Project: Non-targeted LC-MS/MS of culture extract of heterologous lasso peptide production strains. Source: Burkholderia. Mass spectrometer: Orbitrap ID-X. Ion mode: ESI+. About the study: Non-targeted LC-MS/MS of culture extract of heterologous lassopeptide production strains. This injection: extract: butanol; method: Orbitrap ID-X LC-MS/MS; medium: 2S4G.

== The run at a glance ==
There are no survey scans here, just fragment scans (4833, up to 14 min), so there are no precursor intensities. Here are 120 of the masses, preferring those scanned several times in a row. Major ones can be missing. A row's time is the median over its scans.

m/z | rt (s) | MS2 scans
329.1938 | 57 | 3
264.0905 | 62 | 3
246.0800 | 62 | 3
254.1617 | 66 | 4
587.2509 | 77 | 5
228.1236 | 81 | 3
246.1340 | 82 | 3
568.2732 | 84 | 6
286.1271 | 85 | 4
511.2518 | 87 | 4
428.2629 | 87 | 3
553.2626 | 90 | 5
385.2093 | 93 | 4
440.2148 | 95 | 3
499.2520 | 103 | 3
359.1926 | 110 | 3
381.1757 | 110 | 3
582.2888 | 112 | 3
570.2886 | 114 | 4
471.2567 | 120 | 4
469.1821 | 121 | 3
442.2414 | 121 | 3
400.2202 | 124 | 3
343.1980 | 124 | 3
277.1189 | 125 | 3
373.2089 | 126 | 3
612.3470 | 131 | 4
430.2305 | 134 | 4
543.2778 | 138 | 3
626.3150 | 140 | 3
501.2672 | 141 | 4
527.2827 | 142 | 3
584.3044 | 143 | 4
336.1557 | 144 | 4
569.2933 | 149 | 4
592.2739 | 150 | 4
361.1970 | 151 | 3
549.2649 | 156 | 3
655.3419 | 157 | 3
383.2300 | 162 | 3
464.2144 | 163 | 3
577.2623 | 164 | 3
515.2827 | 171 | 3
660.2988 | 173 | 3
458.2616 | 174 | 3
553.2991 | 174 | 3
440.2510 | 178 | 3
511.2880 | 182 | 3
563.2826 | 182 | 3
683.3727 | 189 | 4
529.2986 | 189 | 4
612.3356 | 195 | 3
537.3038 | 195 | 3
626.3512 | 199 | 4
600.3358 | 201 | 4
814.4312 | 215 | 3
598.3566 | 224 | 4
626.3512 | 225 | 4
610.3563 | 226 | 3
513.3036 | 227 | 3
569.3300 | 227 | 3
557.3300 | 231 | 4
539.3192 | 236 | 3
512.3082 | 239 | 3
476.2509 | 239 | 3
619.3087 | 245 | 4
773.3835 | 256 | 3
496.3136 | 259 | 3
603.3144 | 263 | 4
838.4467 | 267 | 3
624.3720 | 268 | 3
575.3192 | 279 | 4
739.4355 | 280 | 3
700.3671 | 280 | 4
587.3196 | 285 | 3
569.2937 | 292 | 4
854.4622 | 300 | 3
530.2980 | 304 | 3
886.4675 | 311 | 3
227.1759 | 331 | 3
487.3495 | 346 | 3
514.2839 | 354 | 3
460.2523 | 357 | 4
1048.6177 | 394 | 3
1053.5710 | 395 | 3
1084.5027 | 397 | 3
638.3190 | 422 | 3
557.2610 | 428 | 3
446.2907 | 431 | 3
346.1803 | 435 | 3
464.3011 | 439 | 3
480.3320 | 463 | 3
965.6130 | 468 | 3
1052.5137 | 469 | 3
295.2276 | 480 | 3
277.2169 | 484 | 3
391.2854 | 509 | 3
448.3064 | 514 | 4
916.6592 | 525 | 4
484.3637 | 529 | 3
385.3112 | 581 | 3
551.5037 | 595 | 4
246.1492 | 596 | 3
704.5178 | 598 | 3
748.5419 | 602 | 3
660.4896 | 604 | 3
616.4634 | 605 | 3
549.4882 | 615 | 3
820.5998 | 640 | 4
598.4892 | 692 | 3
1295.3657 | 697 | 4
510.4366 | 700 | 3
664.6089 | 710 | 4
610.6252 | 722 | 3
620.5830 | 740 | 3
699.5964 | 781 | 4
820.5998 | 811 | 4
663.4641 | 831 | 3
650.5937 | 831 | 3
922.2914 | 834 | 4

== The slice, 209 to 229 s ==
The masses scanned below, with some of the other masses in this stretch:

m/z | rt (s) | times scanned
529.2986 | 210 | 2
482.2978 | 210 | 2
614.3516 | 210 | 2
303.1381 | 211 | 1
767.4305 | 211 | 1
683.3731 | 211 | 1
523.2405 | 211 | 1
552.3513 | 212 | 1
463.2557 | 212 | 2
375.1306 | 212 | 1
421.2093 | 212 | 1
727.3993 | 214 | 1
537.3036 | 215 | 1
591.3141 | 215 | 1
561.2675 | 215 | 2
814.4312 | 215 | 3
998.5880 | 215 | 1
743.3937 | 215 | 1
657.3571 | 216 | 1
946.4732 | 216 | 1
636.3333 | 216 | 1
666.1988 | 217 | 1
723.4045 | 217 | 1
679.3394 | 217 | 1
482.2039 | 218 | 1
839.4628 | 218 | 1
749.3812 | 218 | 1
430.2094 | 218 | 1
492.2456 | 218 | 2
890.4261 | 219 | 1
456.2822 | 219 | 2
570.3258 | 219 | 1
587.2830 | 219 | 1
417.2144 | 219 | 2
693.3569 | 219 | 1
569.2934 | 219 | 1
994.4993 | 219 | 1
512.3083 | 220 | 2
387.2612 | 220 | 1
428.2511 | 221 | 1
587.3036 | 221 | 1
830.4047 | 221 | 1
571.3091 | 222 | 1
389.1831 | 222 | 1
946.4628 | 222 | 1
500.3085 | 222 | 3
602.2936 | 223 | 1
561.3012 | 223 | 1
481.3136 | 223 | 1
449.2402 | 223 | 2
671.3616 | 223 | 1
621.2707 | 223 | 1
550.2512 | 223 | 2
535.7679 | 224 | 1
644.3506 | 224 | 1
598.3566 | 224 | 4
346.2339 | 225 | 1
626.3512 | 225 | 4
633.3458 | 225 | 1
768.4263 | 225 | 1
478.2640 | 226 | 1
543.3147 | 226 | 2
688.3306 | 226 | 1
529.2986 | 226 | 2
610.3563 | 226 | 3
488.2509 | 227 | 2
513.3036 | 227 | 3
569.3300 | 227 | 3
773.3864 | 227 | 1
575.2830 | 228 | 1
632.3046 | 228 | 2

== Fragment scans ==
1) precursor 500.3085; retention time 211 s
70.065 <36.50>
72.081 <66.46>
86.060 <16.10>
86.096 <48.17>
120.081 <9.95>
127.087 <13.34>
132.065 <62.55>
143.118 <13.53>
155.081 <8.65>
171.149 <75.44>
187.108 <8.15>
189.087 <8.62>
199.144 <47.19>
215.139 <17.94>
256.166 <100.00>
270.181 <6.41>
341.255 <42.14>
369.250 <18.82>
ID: C23H42N5O7+; most likely C23H41N5O7 as [M+H]+. No structure assigned. Estimated probability 0.97.
Peaks: m/z 70.065 C4H8N+; m/z 72.081 C4H10N+; m/z 86.060 C4H8NO+; m/z 86.096 C5H12N+; m/z 120.081 C8H10N+; m/z 127.087 C6H11N2O+; m/z 132.065 C5H10NO3+; m/z 143.118 C7H15N2O+; m/z 155.081 C7H11N2O2+; m/z 171.149 C9H19N2O+; m/z 187.108 C8H15N2O3+; m/z 189.087 C7H13N2O4+; m/z 199.144 C10H19N2O2+; m/z 215.139 C10H19N2O3+; m/z 256.166 C12H22N3O3+; m/z 270.181 C13H24N3O3+; m/z 341.255 C17H33N4O3+; m/z 369.250 C18H33N4O4+

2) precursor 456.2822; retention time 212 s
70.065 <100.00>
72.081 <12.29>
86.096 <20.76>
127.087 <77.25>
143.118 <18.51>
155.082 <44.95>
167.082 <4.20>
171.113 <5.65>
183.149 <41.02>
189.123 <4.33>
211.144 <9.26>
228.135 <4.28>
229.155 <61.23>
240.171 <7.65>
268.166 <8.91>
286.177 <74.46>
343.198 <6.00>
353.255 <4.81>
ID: Tentatively CCC(C)C(NC(=O)CNC(=O)C(CC(C)C)NC(=O)C1CCCN1C(=O)CN)C(=O)O or a related isomer (C21H37N5O6, [M+H]+). Estimated probability 0.51.
Peaks: m/z 70.065 C4H8N+; m/z 72.081 C4H10N+; m/z 86.096 C5H12N+; m/z 127.087 C6H11N2O+; m/z 143.118 C7H15N2O+; m/z 155.082 C7H11N2O2+; m/z 167.082 C8H11N2O2+; m/z 171.113 C8H15N2O2+; m/z 183.149 C10H19N2O+; m/z 189.123 C8H17N2O3+; m/z 211.144 C11H19N2O2+; m/z 228.135 C10H18N3O3+; m/z 229.155 C11H21N2O3+; m/z 240.171 C12H22N3O2+; m/z 268.166 C13H22N3O3+; m/z 286.177 C13H24N3O4+; m/z 343.198 C15H27N4O5+; m/z 353.255 C18H33N4O3+

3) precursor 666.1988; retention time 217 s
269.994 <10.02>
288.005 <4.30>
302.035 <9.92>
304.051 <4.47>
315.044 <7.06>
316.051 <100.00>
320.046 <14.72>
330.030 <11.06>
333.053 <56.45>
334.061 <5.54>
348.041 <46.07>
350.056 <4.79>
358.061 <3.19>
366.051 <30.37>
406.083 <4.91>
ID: Formula candidates: C25H36N3O18+ 0.09. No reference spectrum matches.

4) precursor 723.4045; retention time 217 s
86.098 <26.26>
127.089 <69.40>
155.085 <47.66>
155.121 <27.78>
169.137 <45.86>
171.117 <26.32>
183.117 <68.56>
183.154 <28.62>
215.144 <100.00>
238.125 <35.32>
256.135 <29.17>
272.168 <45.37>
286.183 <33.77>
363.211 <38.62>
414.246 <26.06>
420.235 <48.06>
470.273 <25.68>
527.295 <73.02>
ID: Small ions: 171.117 C13H15+, 155.085 C12H11+. No formula scored well. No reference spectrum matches.

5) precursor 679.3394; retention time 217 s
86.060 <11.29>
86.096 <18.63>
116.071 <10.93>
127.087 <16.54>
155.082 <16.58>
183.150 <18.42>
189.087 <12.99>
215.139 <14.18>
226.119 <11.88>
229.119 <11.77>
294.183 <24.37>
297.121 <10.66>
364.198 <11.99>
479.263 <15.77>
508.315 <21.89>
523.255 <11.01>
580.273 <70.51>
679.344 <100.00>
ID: Small ions: 155.082 C7H11N2O2+, 127.087 C6H11N2O+, 116.071 C5H10NO2+, 86.096 C5H12N+, 86.060 C4H8NO+. No formula scored well. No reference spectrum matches.

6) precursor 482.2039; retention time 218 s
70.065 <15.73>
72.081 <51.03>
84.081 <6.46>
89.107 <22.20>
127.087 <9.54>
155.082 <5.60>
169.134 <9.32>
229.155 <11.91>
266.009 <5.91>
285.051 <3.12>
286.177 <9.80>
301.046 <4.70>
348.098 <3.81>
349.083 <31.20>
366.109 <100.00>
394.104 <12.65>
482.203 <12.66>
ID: Tentative composition C24H28N5O6+. Estimated probability 0.51.
Peaks: m/z 70.065 C4H8N+; m/z 72.081 C4H10N+; m/z 84.081 C5H10N+; m/z 89.107 C4H13N2+; m/z 127.087 C6H11N2O+; m/z 155.082 C7H11N2O2+; m/z 169.134 C9H17N2O+; m/z 229.155 C11H21N2O3+; m/z 301.046 C14H9N2O6+; m/z 349.083 C19H13N2O5+; m/z 366.109 C19H16N3O5+; m/z 394.104 C20H16N3O6+; m/z 482.203 precursor

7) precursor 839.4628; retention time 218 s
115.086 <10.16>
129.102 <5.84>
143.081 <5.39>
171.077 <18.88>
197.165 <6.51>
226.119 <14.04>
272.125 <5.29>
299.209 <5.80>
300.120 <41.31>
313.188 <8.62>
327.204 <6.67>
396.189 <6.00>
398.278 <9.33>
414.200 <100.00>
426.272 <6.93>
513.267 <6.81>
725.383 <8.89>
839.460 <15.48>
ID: Small ions: 171.077 C7H11N2O3+, 143.081 C6H11N2O2+, 129.102 C6H13N2O+, 115.086 C5H11N2O+. No formula scored well. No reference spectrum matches.

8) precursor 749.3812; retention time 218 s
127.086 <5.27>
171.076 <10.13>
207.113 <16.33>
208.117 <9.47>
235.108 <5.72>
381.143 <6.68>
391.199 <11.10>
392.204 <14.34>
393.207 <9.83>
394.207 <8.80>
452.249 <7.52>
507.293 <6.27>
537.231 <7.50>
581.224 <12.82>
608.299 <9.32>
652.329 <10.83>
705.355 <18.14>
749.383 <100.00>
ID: Small ions: 171.076 C7H11N2O3+, 127.086 C6H11N2O+. No formula scored well. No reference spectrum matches.

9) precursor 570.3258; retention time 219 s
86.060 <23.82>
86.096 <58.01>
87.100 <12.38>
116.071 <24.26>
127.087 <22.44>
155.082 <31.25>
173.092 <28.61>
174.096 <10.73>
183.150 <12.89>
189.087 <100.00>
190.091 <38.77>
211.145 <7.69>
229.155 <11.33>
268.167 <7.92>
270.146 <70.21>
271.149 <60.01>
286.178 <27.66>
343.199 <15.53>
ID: C25H44N7O8+; most likely C25H43N7O8 as [M+H]+. No structure assigned. A better scan would help confirm this. Estimated probability 0.71.
Peaks: m/z 86.060 C4H8NO+; m/z 86.096 C5H12N+; m/z 116.071 C5H10NO2+; m/z 127.087 C6H11N2O+; m/z 155.082 C7H11N2O2+; m/z 173.092 C7H13N2O3+; m/z 183.150 C10H19N2O+; m/z 189.087 C7H13N2O4+; m/z 211.145 C11H19N2O2+; m/z 229.155 C11H21N2O3+; m/z 286.178 C14H20N7+

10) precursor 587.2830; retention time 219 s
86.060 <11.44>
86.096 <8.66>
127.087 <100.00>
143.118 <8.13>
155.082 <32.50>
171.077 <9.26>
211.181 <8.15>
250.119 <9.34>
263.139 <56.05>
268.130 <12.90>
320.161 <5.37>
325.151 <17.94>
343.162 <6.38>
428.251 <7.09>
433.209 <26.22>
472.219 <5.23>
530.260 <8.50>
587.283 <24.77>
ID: Small ions: 171.077 C7H11N2O3+, 155.082 C7H11N2O2+, 143.118 C7H15N2O+, 127.087 C6H11N2O+, 86.096 C5H12N+, 86.060 C4H8NO+. Formula candidates: C27H43N2O12+ 0.24. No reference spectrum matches.

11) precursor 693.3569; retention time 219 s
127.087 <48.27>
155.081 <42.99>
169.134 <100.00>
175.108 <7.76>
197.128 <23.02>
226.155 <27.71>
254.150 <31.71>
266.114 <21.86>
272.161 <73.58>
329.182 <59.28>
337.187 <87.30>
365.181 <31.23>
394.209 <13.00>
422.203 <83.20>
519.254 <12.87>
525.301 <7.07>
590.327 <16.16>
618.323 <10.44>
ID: C31H49N8O10+; most likely C31H48N8O10 as [M+H]+. No structure assigned. Estimated probability 0.77.
Peaks: m/z 127.087 C6H11N2O+; m/z 155.081 C7H11N2O2+; m/z 169.134 C9H17N2O+; m/z 175.108 C7H15N2O3+; m/z 197.128 C10H17N2O2+; m/z 226.155 C11H20N3O2+; m/z 254.150 C12H20N3O3+; m/z 266.114 C12H16N3O4+; m/z 272.161 C12H22N3O4+; m/z 590.327 C25H46N6O10+•; m/z 618.323 C29H44N7O8+

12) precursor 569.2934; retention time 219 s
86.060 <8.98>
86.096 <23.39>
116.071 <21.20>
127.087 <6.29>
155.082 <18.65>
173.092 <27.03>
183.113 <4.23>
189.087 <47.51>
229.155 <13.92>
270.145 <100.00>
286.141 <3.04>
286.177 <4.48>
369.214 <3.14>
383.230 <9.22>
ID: Tentative composition C25H41N6O9+. Another ion of the same compound would help confirm this. Estimated probability 0.85.
Peaks: m/z 86.060 C4H8NO+; m/z 86.096 C5H12N+; m/z 116.071 C5H10NO2+; m/z 127.087 C6H11N2O+; m/z 155.082 C7H11N2O2+; m/z 173.092 C7H13N2O3+; m/z 183.113 C9H15N2O2+; m/z 189.087 C7H13N2O4+; m/z 229.155 C11H21N2O3+; m/z 270.145 C12H20N3O4+; m/z 286.177 C13H24N3O4+; m/z 383.230 C18H31N4O5+

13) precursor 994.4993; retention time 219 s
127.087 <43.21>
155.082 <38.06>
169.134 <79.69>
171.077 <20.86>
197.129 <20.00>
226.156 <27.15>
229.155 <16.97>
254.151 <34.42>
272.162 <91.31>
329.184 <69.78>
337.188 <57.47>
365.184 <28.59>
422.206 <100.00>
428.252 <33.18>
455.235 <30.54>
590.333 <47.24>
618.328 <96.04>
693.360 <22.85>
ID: Small ions: 171.077 C7H11N2O3+, 169.134 C9H17N2O+, 155.082 C7H11N2O2+, 127.087 C6H11N2O+. No formula scored well. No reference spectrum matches.

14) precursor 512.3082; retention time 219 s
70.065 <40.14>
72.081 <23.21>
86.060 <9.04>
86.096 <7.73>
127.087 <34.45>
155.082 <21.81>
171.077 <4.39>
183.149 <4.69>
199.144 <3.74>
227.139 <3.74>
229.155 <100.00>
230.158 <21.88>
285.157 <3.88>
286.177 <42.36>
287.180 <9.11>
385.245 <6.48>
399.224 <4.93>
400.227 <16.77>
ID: C24H42N5O7+; most likely C24H41N5O7 as [M+H]+. No structure assigned. Estimated probability 0.97.
Peaks: m/z 70.065 C4H8N+; m/z 72.081 C4H10N+; m/z 86.060 C4H8NO+; m/z 86.096 C5H12N+; m/z 127.087 C6H11N2O+; m/z 155.082 C7H11N2O2+; m/z 171.077 C7H11N2O3+; m/z 183.149 C10H19N2O+; m/z 229.155 C11H21N2O3+; m/z 286.177 C13H24N3O4+; m/z 385.245 C18H33N4O5+; m/z 399.224 C18H31N4O6+

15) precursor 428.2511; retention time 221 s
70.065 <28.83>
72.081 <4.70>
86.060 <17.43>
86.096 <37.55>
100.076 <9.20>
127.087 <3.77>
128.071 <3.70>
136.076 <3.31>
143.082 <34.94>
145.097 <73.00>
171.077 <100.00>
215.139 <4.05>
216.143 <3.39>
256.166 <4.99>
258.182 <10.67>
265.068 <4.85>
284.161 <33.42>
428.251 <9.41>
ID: C19H34N5O6+; most likely C19H33N5O6 as [M+H]+. No structure assigned. Estimated probability 0.75.
Peaks: m/z 70.065 C4H8N+; m/z 72.081 C4H10N+; m/z 86.060 C4H8NO+; m/z 86.096 C5H12N+; m/z 100.076 C5H10NO+; m/z 143.082 C6H11N2O2+; m/z 145.097 C6H13N2O2+; m/z 171.077 C7H11N2O3+; m/z 215.139 C10H19N2O3+; m/z 256.166 C12H22N3O3+; m/z 258.182 C12H24N3O3+; m/z 284.161 C13H22N3O4+; m/z 428.251 precursor

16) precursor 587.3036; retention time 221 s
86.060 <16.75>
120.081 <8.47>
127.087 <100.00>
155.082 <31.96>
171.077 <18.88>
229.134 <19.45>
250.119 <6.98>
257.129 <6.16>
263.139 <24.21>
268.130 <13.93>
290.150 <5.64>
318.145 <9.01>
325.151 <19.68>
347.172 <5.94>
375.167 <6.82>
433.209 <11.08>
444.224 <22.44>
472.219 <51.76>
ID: C25H43N6O10+; most likely C25H42N6O10 as [M+H]+. No structure assigned. A better scan would help confirm this. Estimated probability 0.91.
Peaks: m/z 86.060 C4H8NO+; m/z 120.081 C8H10N+; m/z 127.087 C6H11N2O+; m/z 155.082 C7H11N2O2+; m/z 171.077 C7H11N2O3+; m/z 229.134 C14H17N2O+; m/z 250.119 C12H16N3O3+; m/z 257.129 C15H17N2O2+; m/z 263.139 C14H19N2O3+; m/z 268.130 C12H18N3O4+; m/z 290.150 C15H20N3O3+; m/z 318.145 C16H20N3O4+; m/z 325.151 C14H21N4O5+; m/z 347.172 C17H23N4O4+; m/z 433.209 C20H33O10+

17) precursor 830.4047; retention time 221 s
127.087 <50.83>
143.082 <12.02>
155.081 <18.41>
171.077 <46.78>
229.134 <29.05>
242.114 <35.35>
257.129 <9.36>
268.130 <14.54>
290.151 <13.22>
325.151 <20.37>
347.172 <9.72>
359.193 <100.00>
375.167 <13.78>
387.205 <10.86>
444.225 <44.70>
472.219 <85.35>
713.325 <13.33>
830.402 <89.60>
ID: Small ions: 171.077 C7H11N2O3+, 155.081 C7H11N2O2+, 143.082 C6H11N2O2+, 127.087 C6H11N2O+. No formula scored well. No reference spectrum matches.

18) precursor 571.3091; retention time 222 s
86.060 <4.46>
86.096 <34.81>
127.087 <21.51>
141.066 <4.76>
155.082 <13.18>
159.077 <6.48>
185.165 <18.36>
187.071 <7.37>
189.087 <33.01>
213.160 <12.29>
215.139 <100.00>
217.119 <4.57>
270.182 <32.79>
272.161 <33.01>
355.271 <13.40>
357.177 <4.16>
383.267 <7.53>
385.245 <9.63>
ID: C25H43N6O9+; most likely C25H42N6O9 as [M+H]+. No structure assigned. Estimated probability 0.83.
Peaks: m/z 86.060 C4H8NO+; m/z 86.096 C5H12N+; m/z 127.087 C6H11N2O+; m/z 141.066 C6H9N2O2+; m/z 155.082 C7H11N2O2+; m/z 159.077 C6H11N2O3+; m/z 185.165 C10H21N2O+; m/z 187.071 C7H11N2O4+; m/z 189.087 C7H13N2O4+; m/z 213.160 C11H21N2O2+; m/z 215.139 C10H19N2O3+; m/z 217.119 C9H17N2O4+; m/z 270.182 C13H24N3O3+; m/z 272.161 C12H22N3O4+; m/z 355.271 C18H35N4O3+; m/z 357.177 C15H25N4O6+

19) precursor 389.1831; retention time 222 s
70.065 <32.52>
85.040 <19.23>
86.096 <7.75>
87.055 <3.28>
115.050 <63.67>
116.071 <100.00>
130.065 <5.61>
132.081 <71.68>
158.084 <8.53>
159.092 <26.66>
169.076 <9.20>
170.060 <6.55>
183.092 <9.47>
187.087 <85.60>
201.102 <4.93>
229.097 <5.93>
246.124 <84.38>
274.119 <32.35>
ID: Likely NC(CO)C(=O)NC(Cc1c[nH]c2ccccc12)C(=O)N1CCCC1C(=O)O or a close isomer (C19H24N4O5, [M+H]+). Estimated probability 0.74.
Peaks: m/z 70.065 C4H8N+; m/z 85.040 C3H5N2O+; m/z 86.096 C5H12N+; m/z 115.050 C4H7N2O2+; m/z 116.071 C5H10NO2+; m/z 130.065 C9H8N+; m/z 132.081 C9H10N+; m/z 159.092 C10H11N2+; m/z 169.076 C11H9N2+; m/z 170.060 C11H8NO+; m/z 183.092 C12H11N2+; m/z 187.087 C11H11N2O+; m/z 201.102 C12H13N2O+; m/z 229.097 C13H13N2O2+; m/z 246.124 C13H16N3O2+; m/z 274.119 C14H16N3O3+

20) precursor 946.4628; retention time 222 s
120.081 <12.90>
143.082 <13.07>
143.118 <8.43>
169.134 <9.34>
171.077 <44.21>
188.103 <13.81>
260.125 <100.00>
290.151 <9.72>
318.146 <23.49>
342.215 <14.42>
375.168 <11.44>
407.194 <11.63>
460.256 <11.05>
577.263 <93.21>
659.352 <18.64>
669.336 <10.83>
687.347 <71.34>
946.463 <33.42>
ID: Small ions: 171.077 C7H11N2O3+, 169.134 C9H17N2O+, 143.118 C7H15N2O+, 143.082 C6H11N2O2+, 120.081 C8H10N+. No formula scored well. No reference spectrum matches.

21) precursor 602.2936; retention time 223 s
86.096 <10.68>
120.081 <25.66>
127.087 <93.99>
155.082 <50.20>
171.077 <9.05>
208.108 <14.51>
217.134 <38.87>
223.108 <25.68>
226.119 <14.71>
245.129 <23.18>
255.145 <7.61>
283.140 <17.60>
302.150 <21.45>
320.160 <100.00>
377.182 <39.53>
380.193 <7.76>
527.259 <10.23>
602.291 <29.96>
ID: C28H40N7O8+; most likely C28H39N7O8 as [M+H]+. No structure assigned. Estimated probability 0.82. Likely class: Polypeptides.
Peaks: m/z 86.096 C5H12N+; m/z 120.081 C8H10N+; m/z 127.087 C6H11N2O+; m/z 155.082 C7H11N2O2+; m/z 171.077 C7H11N2O3+; m/z 208.108 C10H14N3O2+; m/z 217.134 C13H17N2O+; m/z 223.108 C11H15N2O3+; m/z 226.119 C10H16N3O3+; m/z 245.129 C14H17N2O2+; m/z 255.145 C11H19N4O3+; m/z 283.140 C12H19N4O4+; m/z 302.150 C16H20N3O3+; m/z 320.160 C16H22N3O4+; m/z 377.182 C18H25N4O5+; m/z 380.193 C17H26N5O5+; m/z 602.291 precursor

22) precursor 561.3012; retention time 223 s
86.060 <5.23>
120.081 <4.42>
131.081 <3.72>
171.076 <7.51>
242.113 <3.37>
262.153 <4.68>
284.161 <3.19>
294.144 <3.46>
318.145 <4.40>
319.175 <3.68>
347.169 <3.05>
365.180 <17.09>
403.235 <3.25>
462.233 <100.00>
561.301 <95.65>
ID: C25H42N6NaO7+; most likely C25H42N6O7 as [M+Na]+. No structure assigned. Estimated probability 0.94.
Peaks: m/z 86.060 C4H8NO+; m/z 120.081 C8H10N+; m/z 171.076 C7H11N2O3+; m/z 262.153 C12H21N3NaO2+; m/z 318.145 C16H20N3O4+; m/z 365.180 C15H26N4NaO5+; m/z 462.233 C20H33N5NaO6+; m/z 561.301 precursor
Structure candidates for C25H42N6O7 [M+Na]+, most likely first: CCC(C)C(NC(=O)C1CCCN1C(=O)CN)C(=O)NCC(=O)N1CCCC1C(=O)NC(C(=O)O)C(C)C, p=0.11; CC(C)CC(NC(=O)C1CCCN1C(=O)CN)C(=O)NCC(=O)N1CCCC1C(=O)NC(C(=O)O)C(C)C (in silico), p=0.03; not listed, p=0.86

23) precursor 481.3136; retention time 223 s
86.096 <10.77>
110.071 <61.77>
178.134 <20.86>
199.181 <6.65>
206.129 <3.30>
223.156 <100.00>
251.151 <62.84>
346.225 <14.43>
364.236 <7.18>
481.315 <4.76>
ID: C23H41N6O5+; most likely C23H40N6O5 as [M+H]+. No structure assigned. Estimated probability 0.98. Likely class: Polypeptides.
Peaks: m/z 86.096 C5H12N+; m/z 110.071 C5H8N3+; m/z 178.134 C10H16N3+; m/z 199.181 C11H23N2O+; m/z 223.156 C11H19N4O+; m/z 251.151 C12H19N4O2+; m/z 481.315 precursor
Structure candidates for C23H40N6O5 [M+H]+, most likely first: CC(C)CC(NC(=O)C(N)Cc1cnc[nH]1)C(=O)NC(CC(C)C)C(=O)NC(C(=O)O)C(C)C (in silico), p=0.06; CCC(C)C(NC(=O)C(N)Cc1cnc[nH]1)C(=O)NC(CC(C)C)C(=O)NC(C(=O)O)C(C)C (in silico), p=0.04; not listed, p=0.90

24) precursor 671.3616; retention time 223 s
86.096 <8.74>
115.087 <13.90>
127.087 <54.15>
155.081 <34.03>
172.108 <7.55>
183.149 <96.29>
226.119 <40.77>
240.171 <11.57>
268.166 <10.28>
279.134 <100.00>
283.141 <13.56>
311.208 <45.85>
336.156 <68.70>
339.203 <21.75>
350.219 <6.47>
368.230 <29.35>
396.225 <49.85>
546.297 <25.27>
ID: Small ions: 172.108 C7H14N3O2+, 155.081 C7H11N2O2+, 127.087 C6H11N2O+, 115.087 C5H11N2O+, 86.096 C5H12N+. No formula scored well. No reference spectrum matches.

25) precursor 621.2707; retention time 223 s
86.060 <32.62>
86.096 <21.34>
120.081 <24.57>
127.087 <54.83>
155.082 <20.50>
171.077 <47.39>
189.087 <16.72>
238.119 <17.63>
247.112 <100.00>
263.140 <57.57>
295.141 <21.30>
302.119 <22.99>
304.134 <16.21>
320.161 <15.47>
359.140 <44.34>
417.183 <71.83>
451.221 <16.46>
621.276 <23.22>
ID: Small ions: 171.077 C7H11N2O3+, 155.082 C7H11N2O2+, 127.087 C6H11N2O+, 120.081 C8H10N+, 86.096 C5H12N+, 86.060 C4H8NO+. No formula scored well. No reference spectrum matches.

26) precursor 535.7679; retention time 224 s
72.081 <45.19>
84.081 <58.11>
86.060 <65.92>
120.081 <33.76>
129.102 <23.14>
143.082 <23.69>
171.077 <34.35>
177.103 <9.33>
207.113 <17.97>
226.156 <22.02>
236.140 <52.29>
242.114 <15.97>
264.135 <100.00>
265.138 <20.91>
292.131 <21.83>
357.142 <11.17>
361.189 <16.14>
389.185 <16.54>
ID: Small ions: 171.077 C7H11N2O3+, 143.082 C6H11N2O2+, 129.102 C6H13N2O+, 120.081 C8H10N+, 86.060 C4H8NO+, 84.081 C5H10N+, 72.081 C4H10N+. No formula scored well. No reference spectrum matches.

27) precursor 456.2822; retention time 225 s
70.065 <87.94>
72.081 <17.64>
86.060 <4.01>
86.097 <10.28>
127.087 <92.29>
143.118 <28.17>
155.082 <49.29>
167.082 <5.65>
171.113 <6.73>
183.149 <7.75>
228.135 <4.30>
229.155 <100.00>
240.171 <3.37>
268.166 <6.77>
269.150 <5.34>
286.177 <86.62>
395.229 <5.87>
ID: Tentatively CCC(C)C(NC(=O)CNC(=O)C(CC(C)C)NC(=O)C1CCCN1C(=O)CN)C(=O)O or a related isomer (C21H37N5O6, [M+H]+). Estimated probability 0.51. Likely class: Polypeptides.
Peaks: m/z 70.065 C4H8N+; m/z 72.081 C4H10N+; m/z 86.060 C4H8NO+; m/z 86.097 C5H12N+; m/z 127.087 C6H11N2O+; m/z 143.118 C7H15N2O+; m/z 155.082 C7H11N2O2+; m/z 167.082 C8H11N2O2+; m/z 171.113 C8H15N2O2+; m/z 183.149 C10H19N2O+; m/z 228.135 C10H18N3O3+; m/z 229.155 C11H21N2O3+; m/z 268.166 C13H22N3O3+; m/z 269.150 C13H21N2O4+; m/z 286.177 C13H24N3O4+; m/z 395.229 C19H31N4O5+

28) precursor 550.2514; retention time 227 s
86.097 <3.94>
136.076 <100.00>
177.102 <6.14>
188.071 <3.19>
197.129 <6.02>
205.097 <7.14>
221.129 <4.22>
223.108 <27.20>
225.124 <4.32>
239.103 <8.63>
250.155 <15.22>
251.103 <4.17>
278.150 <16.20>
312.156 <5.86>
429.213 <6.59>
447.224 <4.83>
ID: C25H36N5O9+; most likely C25H35N5O9 as [M+H]+. No structure assigned. A better scan would help confirm this. Estimated probability 0.83.
Peaks: m/z 136.076 C8H10NO+; m/z 177.102 C10H13N2O+; m/z 197.129 C10H17N2O2+; m/z 205.097 C11H13N2O2+; m/z 221.129 C12H17N2O2+; m/z 223.108 C11H15N2O3+; m/z 225.124 C11H17N2O3+; m/z 239.103 C11H15N2O4+; m/z 250.155 C13H20N3O2+; m/z 251.103 C12H15N2O4+; m/z 278.150 C14H20N3O3+; m/z 312.156 C14H22N3O5+; m/z 447.224 C22H31N4O6+

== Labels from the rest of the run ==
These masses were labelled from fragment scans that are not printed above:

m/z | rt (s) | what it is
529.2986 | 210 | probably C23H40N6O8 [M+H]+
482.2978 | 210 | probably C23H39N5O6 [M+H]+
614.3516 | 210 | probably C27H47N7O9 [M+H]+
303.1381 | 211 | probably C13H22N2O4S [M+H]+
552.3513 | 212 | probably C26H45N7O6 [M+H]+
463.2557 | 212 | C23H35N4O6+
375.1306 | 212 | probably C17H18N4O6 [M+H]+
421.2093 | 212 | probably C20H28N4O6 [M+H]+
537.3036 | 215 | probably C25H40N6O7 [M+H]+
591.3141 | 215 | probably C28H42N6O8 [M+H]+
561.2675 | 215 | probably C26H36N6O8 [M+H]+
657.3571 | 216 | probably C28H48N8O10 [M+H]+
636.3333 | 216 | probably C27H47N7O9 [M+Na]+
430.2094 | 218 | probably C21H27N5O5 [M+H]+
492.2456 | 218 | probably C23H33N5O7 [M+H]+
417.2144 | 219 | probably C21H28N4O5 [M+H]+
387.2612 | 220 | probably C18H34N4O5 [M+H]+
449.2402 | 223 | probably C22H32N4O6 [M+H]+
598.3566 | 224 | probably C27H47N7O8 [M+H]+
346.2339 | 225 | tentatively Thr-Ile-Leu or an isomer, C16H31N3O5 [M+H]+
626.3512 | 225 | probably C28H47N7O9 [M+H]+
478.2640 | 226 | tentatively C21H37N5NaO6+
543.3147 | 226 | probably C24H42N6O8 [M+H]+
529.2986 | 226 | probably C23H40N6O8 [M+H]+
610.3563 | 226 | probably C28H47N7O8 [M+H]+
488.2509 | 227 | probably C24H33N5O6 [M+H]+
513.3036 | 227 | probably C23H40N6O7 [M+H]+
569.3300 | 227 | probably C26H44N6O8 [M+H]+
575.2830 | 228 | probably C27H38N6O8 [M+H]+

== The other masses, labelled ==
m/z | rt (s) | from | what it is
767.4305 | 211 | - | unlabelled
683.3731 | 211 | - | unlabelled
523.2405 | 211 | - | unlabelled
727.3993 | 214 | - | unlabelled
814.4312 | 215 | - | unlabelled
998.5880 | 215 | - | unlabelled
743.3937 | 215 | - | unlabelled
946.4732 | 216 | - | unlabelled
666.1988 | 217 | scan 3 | unlabelled
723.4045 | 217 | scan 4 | unlabelled
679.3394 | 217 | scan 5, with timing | probably [M+Na]+ of the molecule that gives 657.3571 (C28H48N8O10)
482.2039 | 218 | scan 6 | tentatively C24H28N5O6+
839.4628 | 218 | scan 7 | unlabelled
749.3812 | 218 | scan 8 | unlabelled
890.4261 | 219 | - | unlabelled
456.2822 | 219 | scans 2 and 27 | tentatively CCC(C)C(NC(=O)CNC(=O)C(CC(C)C)NC(=O)C1CCCN1C(=O)CN)C(=O)O or an isomer, C21H37N5O6 [M+H]+
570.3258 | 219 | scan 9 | probably C25H43N7O8 [M+H]+
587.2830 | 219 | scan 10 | unlabelled
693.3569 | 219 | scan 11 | probably C31H48N8O10 [M+H]+
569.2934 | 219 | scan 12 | tentatively C25H41N6O9+
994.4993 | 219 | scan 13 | unlabelled
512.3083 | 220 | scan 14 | probably C24H41N5O7 [M+H]+
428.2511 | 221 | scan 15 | probably C19H33N5O6 [M+H]+
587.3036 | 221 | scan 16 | probably C25H42N6O10 [M+H]+
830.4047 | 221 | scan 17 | unlabelled
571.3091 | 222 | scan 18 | probably C25H42N6O9 [M+H]+
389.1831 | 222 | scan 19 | likely NC(CO)C(=O)NC(Cc1c[nH]c2ccccc12)C(=O)N1CCCC1C(=O)O or an isomer, C19H24N4O5 [M+H]+
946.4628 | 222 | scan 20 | unlabelled
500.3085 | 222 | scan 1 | probably C23H41N5O7 [M+H]+
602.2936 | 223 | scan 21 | probably C28H39N7O8 [M+H]+
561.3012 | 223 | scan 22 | probably C25H42N6O7 [M+Na]+
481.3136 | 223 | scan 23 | probably C23H40N6O5 [M+H]+
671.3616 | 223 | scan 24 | unlabelled
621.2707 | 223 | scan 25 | unlabelled
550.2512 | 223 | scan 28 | probably C25H35N5O9 [M+H]+
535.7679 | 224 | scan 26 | unlabelled
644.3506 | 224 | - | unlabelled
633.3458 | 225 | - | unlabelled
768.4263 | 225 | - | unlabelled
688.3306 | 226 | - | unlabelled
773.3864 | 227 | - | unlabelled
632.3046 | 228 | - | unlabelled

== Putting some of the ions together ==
- At 216 s, 2 masses probably come from one molecule, C28H48N8O10: 657.3571 [M+H]+ and 679.3394 [M+Na]+.